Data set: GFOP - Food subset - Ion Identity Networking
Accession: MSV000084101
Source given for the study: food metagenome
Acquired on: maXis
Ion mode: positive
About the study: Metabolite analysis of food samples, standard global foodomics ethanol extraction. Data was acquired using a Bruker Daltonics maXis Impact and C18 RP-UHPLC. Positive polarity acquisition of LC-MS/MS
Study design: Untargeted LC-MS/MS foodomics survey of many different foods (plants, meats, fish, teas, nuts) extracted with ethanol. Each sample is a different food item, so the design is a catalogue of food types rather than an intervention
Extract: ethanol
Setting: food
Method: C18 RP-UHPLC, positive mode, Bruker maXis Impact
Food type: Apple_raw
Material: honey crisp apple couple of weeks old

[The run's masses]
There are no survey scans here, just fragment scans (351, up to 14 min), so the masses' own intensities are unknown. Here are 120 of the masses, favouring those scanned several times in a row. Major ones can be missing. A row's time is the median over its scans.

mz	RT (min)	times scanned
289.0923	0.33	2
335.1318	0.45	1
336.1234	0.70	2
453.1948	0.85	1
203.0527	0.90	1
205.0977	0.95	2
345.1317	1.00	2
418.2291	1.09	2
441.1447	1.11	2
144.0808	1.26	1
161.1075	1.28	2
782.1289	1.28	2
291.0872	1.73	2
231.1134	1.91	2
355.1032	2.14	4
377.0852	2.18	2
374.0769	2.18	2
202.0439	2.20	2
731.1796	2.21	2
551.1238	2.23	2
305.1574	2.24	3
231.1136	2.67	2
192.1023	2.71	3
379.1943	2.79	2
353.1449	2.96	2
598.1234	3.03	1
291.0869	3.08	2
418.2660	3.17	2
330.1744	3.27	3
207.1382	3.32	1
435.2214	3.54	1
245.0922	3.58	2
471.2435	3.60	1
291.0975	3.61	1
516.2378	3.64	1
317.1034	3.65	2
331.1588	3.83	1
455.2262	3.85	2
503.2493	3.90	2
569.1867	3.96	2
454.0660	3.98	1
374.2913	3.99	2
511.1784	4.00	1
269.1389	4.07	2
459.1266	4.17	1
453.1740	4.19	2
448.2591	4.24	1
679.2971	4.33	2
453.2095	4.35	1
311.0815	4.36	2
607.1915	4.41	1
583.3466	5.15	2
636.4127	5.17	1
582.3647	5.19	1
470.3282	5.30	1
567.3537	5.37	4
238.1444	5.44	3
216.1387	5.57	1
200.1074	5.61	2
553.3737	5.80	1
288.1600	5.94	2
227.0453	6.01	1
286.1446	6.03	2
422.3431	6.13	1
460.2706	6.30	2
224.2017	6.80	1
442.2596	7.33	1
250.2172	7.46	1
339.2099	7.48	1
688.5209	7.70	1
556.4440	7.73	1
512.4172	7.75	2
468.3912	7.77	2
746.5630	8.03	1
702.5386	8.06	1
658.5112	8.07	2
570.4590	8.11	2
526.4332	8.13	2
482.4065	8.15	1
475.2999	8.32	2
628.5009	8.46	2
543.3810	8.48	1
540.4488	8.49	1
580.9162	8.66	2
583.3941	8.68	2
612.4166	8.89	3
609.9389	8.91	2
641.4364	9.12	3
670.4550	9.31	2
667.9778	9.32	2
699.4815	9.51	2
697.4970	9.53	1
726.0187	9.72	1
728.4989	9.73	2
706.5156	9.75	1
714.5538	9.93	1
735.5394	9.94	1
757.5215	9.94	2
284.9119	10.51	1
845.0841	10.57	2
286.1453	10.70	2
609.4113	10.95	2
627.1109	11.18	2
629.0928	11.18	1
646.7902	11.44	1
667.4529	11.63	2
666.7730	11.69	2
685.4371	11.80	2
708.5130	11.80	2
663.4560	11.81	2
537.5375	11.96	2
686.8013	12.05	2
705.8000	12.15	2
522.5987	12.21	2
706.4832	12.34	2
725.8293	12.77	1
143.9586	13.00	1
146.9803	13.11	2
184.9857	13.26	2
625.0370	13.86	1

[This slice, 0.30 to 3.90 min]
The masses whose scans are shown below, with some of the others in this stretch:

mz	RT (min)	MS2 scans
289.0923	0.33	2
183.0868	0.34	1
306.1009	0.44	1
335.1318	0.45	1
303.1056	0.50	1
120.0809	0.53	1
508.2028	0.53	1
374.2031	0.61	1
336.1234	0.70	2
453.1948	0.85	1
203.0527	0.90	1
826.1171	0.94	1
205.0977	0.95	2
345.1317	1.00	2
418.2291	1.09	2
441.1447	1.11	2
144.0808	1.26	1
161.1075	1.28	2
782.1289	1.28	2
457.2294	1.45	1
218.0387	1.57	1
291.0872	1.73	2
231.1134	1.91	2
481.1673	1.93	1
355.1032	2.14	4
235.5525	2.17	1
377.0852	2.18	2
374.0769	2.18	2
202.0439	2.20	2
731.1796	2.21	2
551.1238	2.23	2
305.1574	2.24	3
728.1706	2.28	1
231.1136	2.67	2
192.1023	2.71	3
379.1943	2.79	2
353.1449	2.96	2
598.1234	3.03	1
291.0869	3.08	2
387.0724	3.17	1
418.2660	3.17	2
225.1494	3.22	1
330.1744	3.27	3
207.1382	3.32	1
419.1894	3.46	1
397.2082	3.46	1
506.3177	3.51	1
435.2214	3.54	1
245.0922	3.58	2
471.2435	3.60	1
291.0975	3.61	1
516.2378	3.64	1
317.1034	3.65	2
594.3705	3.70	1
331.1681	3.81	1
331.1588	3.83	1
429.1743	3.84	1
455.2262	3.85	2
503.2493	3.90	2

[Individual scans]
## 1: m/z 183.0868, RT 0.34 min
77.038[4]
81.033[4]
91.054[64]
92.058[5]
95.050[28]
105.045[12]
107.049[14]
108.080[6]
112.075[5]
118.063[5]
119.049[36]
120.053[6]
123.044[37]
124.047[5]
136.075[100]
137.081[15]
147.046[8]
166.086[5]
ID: The ion is C6H15O6+. Some main peaks are unassigned, so the spectrum may be mixed.

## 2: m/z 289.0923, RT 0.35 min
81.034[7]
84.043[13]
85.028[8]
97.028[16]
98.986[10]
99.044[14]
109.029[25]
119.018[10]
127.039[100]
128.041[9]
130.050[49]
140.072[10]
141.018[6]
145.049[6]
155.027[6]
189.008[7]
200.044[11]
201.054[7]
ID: The ion is C12H17O8+.
Peak formulas, by exact mass:
m/z 127.039 C6H7O3+ loss of C6H10O5
m/z 109.029 C6H5O2+ loss of C6H12O6
m/z 99.044 C5H7O2+ loss of C7H10O6
m/z 97.028 C5H5O2+ loss of C7H12O6
m/z 85.028 C4H5O2+
m/z 81.034 C5H5O+

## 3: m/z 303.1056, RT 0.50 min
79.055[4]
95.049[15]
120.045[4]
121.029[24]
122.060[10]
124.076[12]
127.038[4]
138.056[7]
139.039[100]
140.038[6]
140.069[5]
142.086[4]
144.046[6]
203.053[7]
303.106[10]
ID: Ion C11H20NaO8+, likely [M+Na]+ of C11H20O8; structure open. This scan alone may not settle the call.
Peak formulas, by exact mass:
m/z 303.106 precursor
m/z 203.053 C6H12NaO6+ loss of C5H8O2
m/z 139.039 C7H7O3+
m/z 121.029 C7H5O2+
m/z 95.049 C6H7O+

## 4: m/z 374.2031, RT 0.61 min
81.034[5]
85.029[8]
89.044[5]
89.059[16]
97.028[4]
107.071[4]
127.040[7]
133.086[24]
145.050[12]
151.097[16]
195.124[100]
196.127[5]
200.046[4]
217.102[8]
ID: Tentatively OCCOCCOCCOCCOC1OC(CO)C(O)C(O)C1O or a related isomer (C14H28O10, [M+NH4]+). Likely class: Organooxygen compounds.
Peak formulas, by exact mass:
m/z 195.124 C8H19O5+ loss of C6H13NO5
m/z 151.097 C6H15O4+
m/z 145.050 C6H9O4+
m/z 133.086 C6H13O3+
m/z 107.071 C4H11O3+
m/z 89.059 C4H9O2+
m/z 85.029 C4H5O2+
m/z 81.034 C5H5O+

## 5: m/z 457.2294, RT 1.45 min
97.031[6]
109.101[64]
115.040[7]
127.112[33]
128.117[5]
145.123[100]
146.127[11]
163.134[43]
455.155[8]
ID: The ion is C19H37O12+. Likely class: Fatty Acyls.
Peak formulas, by exact mass:
m/z 163.134 C8H19O3+
m/z 145.123 C8H17O2+
m/z 127.112 C8H15O+
m/z 109.101 C8H13+
Structure candidates for C19H36O12 [M+H]+, most likely first:
9% CC(C)C(O)(CCOC1OC(COC2OCC(O)(CO)C2O)C(O)C(O)C1O)C(C)O
4% CCC(O)(CCOC1OC(COC2OCC(O)(CO)C2O)C(O)C(O)C1O)C(C)(C)O
87% something else

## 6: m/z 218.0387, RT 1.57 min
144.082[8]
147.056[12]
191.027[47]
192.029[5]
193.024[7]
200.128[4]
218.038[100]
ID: [M+H]+ of C10H7N3OS, probably 5-Hydroxythiabendazole, Oc1ccc2nc(-c3cscn3)[nH]c2c1.
Peak formulas, by exact mass:
m/z 218.038 precursor
m/z 191.027 C9H7N2OS+ loss of HCN
m/z 147.056 C8H7N2O+ loss of C2HNS
Structure candidates for C10H7N3OS [M+H]+, most likely first:
80% 5-Hydroxythiabendazole, Oc1ccc2nc(-c3cscn3)[nH]c2c1
5% 2-(1,3-thiazol-4-yl)-1H-benzimidazol-4-ol, Oc1cccc2[nH]c(-c3cscn3)nc12
15% something else

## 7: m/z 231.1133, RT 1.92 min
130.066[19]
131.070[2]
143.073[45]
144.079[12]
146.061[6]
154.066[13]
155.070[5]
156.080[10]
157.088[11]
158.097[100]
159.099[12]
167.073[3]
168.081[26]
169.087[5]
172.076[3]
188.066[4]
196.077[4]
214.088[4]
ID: Putatively Tetrahydroharman-3-carboxylic acid (C13H14N2O2, [M+H]+): CC1NC(C(=O)O)Cc2c1[nH]c1ccccc21. Belongs to Harmala alkaloids.
Peak formulas, by exact mass:
m/z 196.077 C13H10NO+ loss of H2O + NH3
m/z 168.081 C12H10N+ loss of CH5NO2
m/z 158.097 C11H12N+ loss of C2H3NO2
m/z 157.088 C11H11N+•
m/z 156.080 C11H10N+ loss of C2H5NO2
m/z 154.066 C11H8N+ loss of C2H7NO2
m/z 146.061 C9H8NO+ loss of C4H7NO
m/z 143.073 C10H9N+•
m/z 130.066 C9H8N+ indolylmethyl (quinolinium)

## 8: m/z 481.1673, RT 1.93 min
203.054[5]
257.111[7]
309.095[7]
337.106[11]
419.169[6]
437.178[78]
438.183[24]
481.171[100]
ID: Ion C21H30NaO11+, likely [M+Na]+ of C21H30O11; structure open.
Peak formulas, by exact mass:
m/z 481.171 precursor
m/z 437.178 C20H30NaO9+ loss of CO2
m/z 419.169 C20H28NaO8+ loss of CH2O3
m/z 309.095 C13H18NaO7+ loss of C8H12O4

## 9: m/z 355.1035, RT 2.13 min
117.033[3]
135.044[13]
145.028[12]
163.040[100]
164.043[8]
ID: C16H18O9, seen as [M+H]+. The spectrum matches Chlorogenic Acid, O=C(C=Cc1ccc(O)c(O)c1)OC1CC(O)(C(=O)O)CC(O)C1O (MSI level 2). The spectrum does not separate it from Cryptochlorogenic acid (O=C(C=Cc1ccc(O)c(O)c1)OC1C(O)CC(O)(C(=O)O)CC1O). (Organooxygen compounds).
Peak formulas, by exact mass:
m/z 163.040 C9H7O3+ loss of C7H12O6
m/z 145.028 C9H5O2+
m/z 135.044 C8H7O2+
m/z 117.033 C8H5O+

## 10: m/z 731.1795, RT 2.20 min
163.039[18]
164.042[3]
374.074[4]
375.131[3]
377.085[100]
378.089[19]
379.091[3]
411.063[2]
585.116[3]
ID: Elutes with scan 9, and together they fit one molecule, C16H18O9, as [M+H]+ there and [2M+Na]+ here. So this ion is probably C32H36NaO18+.
Peak formulas, by exact mass:
m/z 377.085 C16H18NaO9+
m/z 163.039 C9H7O3+

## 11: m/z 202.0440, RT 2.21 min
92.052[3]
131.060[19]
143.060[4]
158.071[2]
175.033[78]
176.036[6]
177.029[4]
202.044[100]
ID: Thiabendazole, C10H7N3S, [M+H]+, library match (level 2). SMILES c1ccc2[nH]c(-c3cscn3)nc2c1. (Benzimidazoles).
Peak formulas, by exact mass:
m/z 202.044 precursor
m/z 175.033 C9H7N2S+ loss of HCN
m/z 158.071 C9H8N3+ loss of CS
m/z 143.060 C9H7N2+ loss of CHNS
m/z 131.060 C8H7N2+ loss of C2HNS

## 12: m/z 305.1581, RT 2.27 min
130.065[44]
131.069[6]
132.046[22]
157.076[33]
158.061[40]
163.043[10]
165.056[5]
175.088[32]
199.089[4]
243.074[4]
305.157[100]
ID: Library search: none. Formula: undetermined.

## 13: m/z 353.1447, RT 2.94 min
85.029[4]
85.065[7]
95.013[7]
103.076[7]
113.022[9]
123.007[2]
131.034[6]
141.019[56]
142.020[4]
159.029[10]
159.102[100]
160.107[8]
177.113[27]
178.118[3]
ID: Ion C14H25O10+, likely [M+H]+ of C14H24O10; structure open. This ion alone may not settle the call.
Peak formulas, by exact mass:
m/z 177.113 C8H17O4+ loss of C6H8O6
m/z 159.102 C8H15O3+ loss of C6H10O7
m/z 159.029 C6H7O5+ loss of C8H18O5
m/z 141.019 C6H5O4+
m/z 131.034 C5H7O4+
m/z 103.076 C5H11O2+
m/z 95.013 C5H3O2+
m/z 85.065 C5H9O+

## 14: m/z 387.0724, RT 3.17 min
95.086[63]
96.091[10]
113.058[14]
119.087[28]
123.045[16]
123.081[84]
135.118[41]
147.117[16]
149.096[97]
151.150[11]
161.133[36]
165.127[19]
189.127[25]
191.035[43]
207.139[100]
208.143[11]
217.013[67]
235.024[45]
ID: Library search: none. Formula: undetermined. By mass alone: 161.133 C12H17+, 149.096 C10H13O+, 147.117 C11H15+, 123.081 C8H11O+, 95.086 C7H11+.

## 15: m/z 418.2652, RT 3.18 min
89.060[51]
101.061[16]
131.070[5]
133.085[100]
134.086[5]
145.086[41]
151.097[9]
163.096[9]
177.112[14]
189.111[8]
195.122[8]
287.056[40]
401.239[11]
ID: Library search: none. Formula: undetermined. Mass differences fit NH3 to 401.239. By mass alone: 151.097 C6H15O4+, 145.086 C7H13O3+, 89.060 C4H9O2+. Possible markers: 89.060 (polyethylene glycol unit).

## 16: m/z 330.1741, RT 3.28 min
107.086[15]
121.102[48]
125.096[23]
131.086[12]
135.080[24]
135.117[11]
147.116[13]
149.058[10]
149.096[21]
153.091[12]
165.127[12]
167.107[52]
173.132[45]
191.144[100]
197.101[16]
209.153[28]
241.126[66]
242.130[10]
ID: The ion is C16H28NO4S+.
Peak formulas, by exact mass:
m/z 241.126 C13H21O2S+ loss of C3H7NO2
m/z 197.101 C11H17OS+ loss of C5H11NO3
m/z 191.144 C13H19O+ loss of C3H9NO3S
m/z 173.132 C13H17+
m/z 167.107 C10H15O2+ loss of C6H13NO2S
m/z 153.091 C9H13O2+ loss of C7H15NO2S
m/z 149.096 C10H13O+ loss of C6H15NO3S
m/z 135.117 C10H15+ loss of C6H13NO4S
m/z 135.080 C9H11O+ loss of C7H17NO3S
m/z 131.086 C10H11+
m/z 125.096 C8H13O+
m/z 121.102 C9H13+
m/z 107.086 C8H11+

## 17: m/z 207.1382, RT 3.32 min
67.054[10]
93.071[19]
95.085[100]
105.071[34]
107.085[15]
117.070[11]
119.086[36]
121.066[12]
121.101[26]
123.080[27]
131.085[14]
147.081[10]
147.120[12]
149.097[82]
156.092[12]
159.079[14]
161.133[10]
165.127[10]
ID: Ion C13H19O2+, likely [M+H]+ of C13H18O2; structure open.
Peak formulas, by exact mass:
m/z 165.127 C11H17O+ loss of C2H2O
m/z 161.133 C12H17+ loss of CH2O2
m/z 149.097 C10H13O+ loss of C3H6O
m/z 147.081 C10H11O+ loss of C3H8O
m/z 131.085 C10H11+ loss of C3H8O2
m/z 121.101 C9H13+ loss of C4H6O2
m/z 121.066 C8H9O+ loss of C5H10O
m/z 119.086 C9H11+ loss of C4H8O2
m/z 117.070 C9H9+ loss of C4H10O2
m/z 105.071 C8H9+ loss of C5H10O2
m/z 95.085 C7H11+ loss of C6H8O2
m/z 93.071 C7H9+ loss of C6H10O2
m/z 67.054 C5H7+ loss of C8H12O2
Structure candidates for C13H18O2 [M+H]+, most likely first:
6% 4-Oxo-b-ionone, CC(=O)C=CC1=C(C)C(=O)CCC1(C)C
4% 3,5,5-trimethyl-4-[(E)-3-oxobut-1-enyl]cyclohex-3-en-1-one, CC(=O)C=CC1=C(C)CC(=O)CC1(C)C
90% something else

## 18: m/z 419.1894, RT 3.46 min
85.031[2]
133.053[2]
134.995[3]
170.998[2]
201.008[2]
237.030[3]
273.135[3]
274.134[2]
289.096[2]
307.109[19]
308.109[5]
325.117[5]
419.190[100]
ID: The ion is C17H32NaO10+. This ion alone may not settle the call.

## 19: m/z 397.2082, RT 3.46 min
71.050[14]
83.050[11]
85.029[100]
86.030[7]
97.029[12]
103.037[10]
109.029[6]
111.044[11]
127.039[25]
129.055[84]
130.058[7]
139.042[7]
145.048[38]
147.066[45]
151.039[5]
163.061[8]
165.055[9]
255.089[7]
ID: Ion C17H33O10+, likely [M+H]+ of C17H32O10; structure open. Likely class: Fatty Acyls.
Peak formulas, by exact mass:
m/z 165.055 C9H9O3+
m/z 163.061 C6H11O5+
m/z 151.039 C8H7O3+
m/z 147.066 C6H11O4+
m/z 129.055 C6H9O3+
m/z 127.039 C6H7O3+
m/z 111.044 C6H7O2+
m/z 109.029 C6H5O2+
m/z 97.029 C5H5O2+
m/z 85.029 C4H5O2+
m/z 83.050 C5H7O+
m/z 71.050 C4H7O+
Structure candidates for C17H32O10 [M+H]+, most likely first:
6% CCC(C)COC1OC(COC2OC(C)C(O)C(O)C2O)C(O)C(O)C1O
4% CCCC(C)OC1OC(COC2OC(C)C(O)C(O)C2O)C(O)C(O)C1O
90% something else

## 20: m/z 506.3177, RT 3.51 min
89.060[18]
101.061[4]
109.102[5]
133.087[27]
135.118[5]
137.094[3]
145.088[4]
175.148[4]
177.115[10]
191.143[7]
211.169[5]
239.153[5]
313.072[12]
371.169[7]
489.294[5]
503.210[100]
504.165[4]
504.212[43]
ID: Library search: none. Formula: undetermined. By mass alone: 133.087 C6H13O3+, 89.060 C4H9O2+. Possible markers: 133.087 (polyethylene glycol unit), 89.060 (polyethylene glycol unit).

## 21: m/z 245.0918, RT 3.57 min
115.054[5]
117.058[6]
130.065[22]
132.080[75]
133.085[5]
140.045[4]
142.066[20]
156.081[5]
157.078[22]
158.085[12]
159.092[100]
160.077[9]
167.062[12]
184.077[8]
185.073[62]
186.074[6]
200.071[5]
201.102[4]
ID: The ion is C13H13N2O3+. Likely class: Indoles and derivatives.
Peak formulas, by exact mass:
m/z 200.071 C12H10NO2+ loss of CH3NO
m/z 160.077 C10H10NO+ loss of C3H3NO2
m/z 159.092 C10H11N2+ loss of C3H2O3
m/z 158.085 C10H10N2+•
m/z 156.081 C11H10N+ loss of C2H3NO3
m/z 142.066 C10H8N+ loss of C3H5NO3
m/z 132.080 C9H10N+ loss of C4H3NO3
m/z 130.065 C9H8N+ loss of C4H5NO3
m/z 115.054 C9H7+ loss of C4H6N2O3
Structure candidates for C13H12N2O3 [M+H]+, most likely first:
5% O=C(O)CC(=O)NC=Cc1c[nH]c2ccccc12 (in silico)
5% 4-(1H-indol-3-yl)-2-oxopyrrolidine-3-carboxylic acid, O=C(O)C1C(=O)NCC1c1c[nH]c2ccccc12
90% something else

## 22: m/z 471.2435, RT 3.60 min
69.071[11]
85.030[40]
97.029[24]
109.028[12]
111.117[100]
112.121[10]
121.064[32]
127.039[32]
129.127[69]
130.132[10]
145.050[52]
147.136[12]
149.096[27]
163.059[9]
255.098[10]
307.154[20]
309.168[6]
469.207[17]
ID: Tentatively CC(C)CCC(O)CCOC1OC(CO)C(O)C(O)C1OC1OC(CO)C(O)C(O)C1O or a related isomer (C20H38O12, [M+H]+). Likely class: Fatty Acyls.
Peak formulas, by exact mass:
m/z 149.096 C10H13O+
m/z 145.050 C6H9O4+
m/z 129.127 C8H17O+
m/z 127.039 C6H7O3+
m/z 111.117 C8H15+
m/z 109.028 C6H5O2+
m/z 97.029 C5H5O2+
m/z 85.030 C4H5O2+
m/z 69.071 C5H9+

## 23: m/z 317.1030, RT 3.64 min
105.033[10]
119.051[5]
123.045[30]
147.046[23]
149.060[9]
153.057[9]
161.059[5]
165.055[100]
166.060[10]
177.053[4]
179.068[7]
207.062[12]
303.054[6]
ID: Best ion formula, uncertain: C17H17O6+. The call may need more than this one scan.
Peak formulas, by exact mass:
m/z 165.055 C9H9O3+ loss of C8H8O3
m/z 149.060 C9H9O2+ loss of C8H8O4
m/z 123.045 C7H7O2+ loss of C10H10O4

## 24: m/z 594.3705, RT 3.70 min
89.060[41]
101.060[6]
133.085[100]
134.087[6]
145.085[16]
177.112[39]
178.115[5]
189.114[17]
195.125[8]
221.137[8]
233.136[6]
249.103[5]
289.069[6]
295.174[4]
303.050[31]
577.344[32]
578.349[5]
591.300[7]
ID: Ion C25H56NO14+, likely [M+NH4]+ of C25H52O14; structure open.
Peak formulas, by exact mass:
m/z 577.344 C25H53O14+ loss of NH3
m/z 177.112 C8H17O4+
m/z 133.085 C6H13O3+
m/z 101.060 C5H9O2+
m/z 89.060 C4H9O2+
Structure candidates for C25H52O14 [M+NH4]+, most likely first:
13% OCCOCCOCCOCCOCCOCCOCC(O)COCCOCCOCCOCCOCCO (in silico)
7% COC(O)COCCOCCOCCOCCOCCOCCOCCOCCOCCOCCOCCO
80% something else

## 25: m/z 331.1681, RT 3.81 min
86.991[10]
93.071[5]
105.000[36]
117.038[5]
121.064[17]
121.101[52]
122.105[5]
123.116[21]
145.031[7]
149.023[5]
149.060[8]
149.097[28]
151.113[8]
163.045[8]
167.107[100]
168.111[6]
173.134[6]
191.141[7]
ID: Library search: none. Formula: undetermined. By mass alone: 151.113 C10H15O+, 121.101 C9H13+.

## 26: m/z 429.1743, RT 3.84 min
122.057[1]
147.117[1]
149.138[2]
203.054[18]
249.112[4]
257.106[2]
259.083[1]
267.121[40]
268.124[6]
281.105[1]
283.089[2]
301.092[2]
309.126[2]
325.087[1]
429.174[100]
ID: Ion C18H30NaO10+, likely [M+Na]+ of C18H30O10; structure open.
Peak formulas, by exact mass:
m/z 429.174 precursor
m/z 301.092 C13H17O8+
m/z 267.121 C12H20NaO5+ loss of C6H10O5
m/z 203.054 C6H12NaO6+
Structure candidates for C18H30O10 [M+Na]+, most likely first:
10% CC(CC=CCC(C)C(CC(=O)O)OC1OC(CO)C(O)C(O)C1O)C(=O)O
90% something else

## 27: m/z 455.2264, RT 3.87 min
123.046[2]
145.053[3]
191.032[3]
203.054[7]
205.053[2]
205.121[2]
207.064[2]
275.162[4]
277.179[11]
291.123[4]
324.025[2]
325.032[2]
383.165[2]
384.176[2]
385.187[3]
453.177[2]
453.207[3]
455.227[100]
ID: Best ion formula, uncertain: C21H36NaO9+.

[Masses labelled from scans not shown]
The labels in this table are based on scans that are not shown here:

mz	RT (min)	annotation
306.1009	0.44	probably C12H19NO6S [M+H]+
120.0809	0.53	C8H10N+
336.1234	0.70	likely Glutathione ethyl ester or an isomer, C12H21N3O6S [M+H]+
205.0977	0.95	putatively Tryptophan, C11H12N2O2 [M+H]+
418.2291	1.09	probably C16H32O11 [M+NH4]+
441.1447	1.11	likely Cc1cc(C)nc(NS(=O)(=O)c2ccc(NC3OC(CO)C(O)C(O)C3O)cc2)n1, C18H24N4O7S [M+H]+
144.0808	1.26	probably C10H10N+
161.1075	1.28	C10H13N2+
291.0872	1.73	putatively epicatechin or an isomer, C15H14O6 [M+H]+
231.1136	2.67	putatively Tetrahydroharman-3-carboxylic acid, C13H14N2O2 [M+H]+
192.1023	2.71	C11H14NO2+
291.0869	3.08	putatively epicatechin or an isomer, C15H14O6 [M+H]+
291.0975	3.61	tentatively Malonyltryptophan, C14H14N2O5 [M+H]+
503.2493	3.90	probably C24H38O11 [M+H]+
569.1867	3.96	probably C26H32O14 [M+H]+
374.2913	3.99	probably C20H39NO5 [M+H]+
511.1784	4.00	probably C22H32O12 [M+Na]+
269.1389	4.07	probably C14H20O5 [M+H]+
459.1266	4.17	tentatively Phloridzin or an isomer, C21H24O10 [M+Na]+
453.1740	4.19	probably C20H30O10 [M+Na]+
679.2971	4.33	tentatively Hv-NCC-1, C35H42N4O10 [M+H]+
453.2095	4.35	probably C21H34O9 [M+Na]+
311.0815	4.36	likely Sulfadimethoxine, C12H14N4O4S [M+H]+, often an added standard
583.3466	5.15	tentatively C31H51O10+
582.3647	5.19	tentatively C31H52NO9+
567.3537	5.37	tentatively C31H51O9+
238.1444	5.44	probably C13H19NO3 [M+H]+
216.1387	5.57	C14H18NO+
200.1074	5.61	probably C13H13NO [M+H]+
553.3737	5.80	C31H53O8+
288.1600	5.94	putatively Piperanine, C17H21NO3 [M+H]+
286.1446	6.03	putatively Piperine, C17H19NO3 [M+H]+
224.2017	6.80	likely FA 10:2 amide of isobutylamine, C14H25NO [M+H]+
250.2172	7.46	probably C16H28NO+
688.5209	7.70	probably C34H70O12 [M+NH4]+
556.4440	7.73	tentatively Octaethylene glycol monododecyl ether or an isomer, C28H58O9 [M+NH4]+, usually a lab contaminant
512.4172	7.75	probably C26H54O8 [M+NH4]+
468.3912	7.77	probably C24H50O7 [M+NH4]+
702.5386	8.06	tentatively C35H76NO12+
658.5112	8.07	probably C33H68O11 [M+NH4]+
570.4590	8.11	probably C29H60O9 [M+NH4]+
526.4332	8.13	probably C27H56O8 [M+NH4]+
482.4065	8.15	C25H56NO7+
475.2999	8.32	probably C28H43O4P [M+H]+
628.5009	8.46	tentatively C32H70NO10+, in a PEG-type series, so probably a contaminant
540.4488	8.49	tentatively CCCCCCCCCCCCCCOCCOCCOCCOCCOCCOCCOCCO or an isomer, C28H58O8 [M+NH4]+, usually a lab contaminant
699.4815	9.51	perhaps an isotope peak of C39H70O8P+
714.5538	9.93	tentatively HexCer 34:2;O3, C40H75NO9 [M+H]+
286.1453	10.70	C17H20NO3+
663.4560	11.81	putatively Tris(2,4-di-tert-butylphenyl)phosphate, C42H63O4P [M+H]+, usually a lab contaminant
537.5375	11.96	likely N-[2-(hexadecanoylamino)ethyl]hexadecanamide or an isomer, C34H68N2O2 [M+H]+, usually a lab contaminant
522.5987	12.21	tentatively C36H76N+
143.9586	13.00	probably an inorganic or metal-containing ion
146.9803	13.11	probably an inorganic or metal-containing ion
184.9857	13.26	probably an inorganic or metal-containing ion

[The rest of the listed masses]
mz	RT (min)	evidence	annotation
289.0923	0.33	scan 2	C12H17O8+
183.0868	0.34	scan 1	probably C6H15O6+ (the spectrum may be mixed)
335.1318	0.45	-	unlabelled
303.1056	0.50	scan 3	probably C11H20O8 [M+Na]+
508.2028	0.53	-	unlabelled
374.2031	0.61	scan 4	tentatively OCCOCCOCCOCCOC1OC(CO)C(O)C(O)C1O or an isomer, C14H28O10 [M+NH4]+, usually a lab contaminant
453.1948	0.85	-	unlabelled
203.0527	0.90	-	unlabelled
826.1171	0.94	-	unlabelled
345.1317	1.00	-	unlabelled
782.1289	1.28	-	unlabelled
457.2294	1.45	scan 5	C19H37O12+
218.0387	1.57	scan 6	likely 5-Hydroxythiabendazole, C10H7N3OS [M+H]+
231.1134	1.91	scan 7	putatively Tetrahydroharman-3-carboxylic acid, C13H14N2O2 [M+H]+
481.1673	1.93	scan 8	probably C21H30O11 [M+Na]+
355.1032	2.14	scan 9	putatively Chlorogenic Acid or an isomer, C16H18O9 [M+H]+
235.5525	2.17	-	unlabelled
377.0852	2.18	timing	probably [M+Na]+ of the molecule that gives 355.1032 (putatively Chlorogenic Acid or an isomer)
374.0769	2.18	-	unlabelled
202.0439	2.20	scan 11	putatively Thiabendazole, C10H7N3S [M+H]+
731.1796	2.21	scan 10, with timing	probably [2M+Na]+ of the molecule that gives 355.1032 (putatively Chlorogenic Acid or an isomer)
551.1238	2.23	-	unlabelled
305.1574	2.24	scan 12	unlabelled
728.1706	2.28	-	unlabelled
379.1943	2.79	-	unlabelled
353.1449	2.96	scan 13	probably C14H24O10 [M+H]+
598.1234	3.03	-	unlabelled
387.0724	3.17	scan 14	unlabelled
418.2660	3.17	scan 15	unlabelled
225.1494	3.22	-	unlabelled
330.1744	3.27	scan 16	C16H28NO4S+
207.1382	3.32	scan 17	probably C13H18O2 [M+H]+
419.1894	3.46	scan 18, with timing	probably [M+Na]+ of the molecule that gives 397.2082 (C17H32O10)
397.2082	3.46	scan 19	probably C17H32O10 [M+H]+
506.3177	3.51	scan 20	unlabelled
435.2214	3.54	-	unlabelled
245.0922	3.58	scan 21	C13H13N2O3+
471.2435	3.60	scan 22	tentatively CC(C)CCC(O)CCOC1OC(CO)C(O)C(O)C1OC1OC(CO)C(O)C(O)C1O or an isomer, C20H38O12 [M+H]+
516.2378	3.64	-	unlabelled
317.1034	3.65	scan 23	tentatively C17H17O6+
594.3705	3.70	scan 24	probably C25H52O14 [M+NH4]+
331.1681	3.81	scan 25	unlabelled
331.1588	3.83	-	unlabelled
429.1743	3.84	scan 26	probably C18H30O10 [M+Na]+
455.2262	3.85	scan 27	tentatively C21H36NaO9+
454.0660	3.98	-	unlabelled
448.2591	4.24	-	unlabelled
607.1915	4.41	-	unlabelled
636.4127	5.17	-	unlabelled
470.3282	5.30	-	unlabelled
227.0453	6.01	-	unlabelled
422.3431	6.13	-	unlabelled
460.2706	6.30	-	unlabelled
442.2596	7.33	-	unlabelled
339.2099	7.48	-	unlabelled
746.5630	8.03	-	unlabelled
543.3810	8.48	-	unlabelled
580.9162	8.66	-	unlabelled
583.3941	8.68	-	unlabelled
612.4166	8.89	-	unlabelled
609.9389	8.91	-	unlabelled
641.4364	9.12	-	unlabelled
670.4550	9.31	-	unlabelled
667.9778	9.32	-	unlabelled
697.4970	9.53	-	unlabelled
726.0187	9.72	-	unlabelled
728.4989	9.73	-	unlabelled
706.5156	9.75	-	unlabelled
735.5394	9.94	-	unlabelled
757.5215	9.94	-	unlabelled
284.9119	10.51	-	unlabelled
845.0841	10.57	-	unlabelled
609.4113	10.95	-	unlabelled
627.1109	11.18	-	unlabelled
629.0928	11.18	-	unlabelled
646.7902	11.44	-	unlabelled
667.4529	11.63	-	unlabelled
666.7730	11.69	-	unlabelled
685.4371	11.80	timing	probably [M+Na]+ of the molecule that gives 663.4560 (putatively Tris(2,4-di-tert-butylphenyl)phosphate), usually a lab contaminant
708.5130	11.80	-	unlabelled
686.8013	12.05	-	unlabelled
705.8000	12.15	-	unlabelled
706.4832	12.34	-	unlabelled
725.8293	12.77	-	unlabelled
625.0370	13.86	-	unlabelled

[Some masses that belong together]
- At 2.14 min, 3 masses probably come from one molecule, putatively Chlorogenic Acid or an isomer (C16H18O9): 355.1032 [M+H]+, 377.0852 [M+Na]+ and 731.1796 [2M+Na]+.
- At 3.46 min, 2 masses probably come from one molecule, C17H32O10: 397.2082 [M+H]+ and 419.1894 [M+Na]+.
- At 11.81 min, 2 masses probably come from one molecule, putatively Tris(2,4-di-tert-butylphenyl)phosphate (C42H63O4P), usually a lab contaminant: 663.4560 [M+H]+ and 685.4371 [M+Na]+.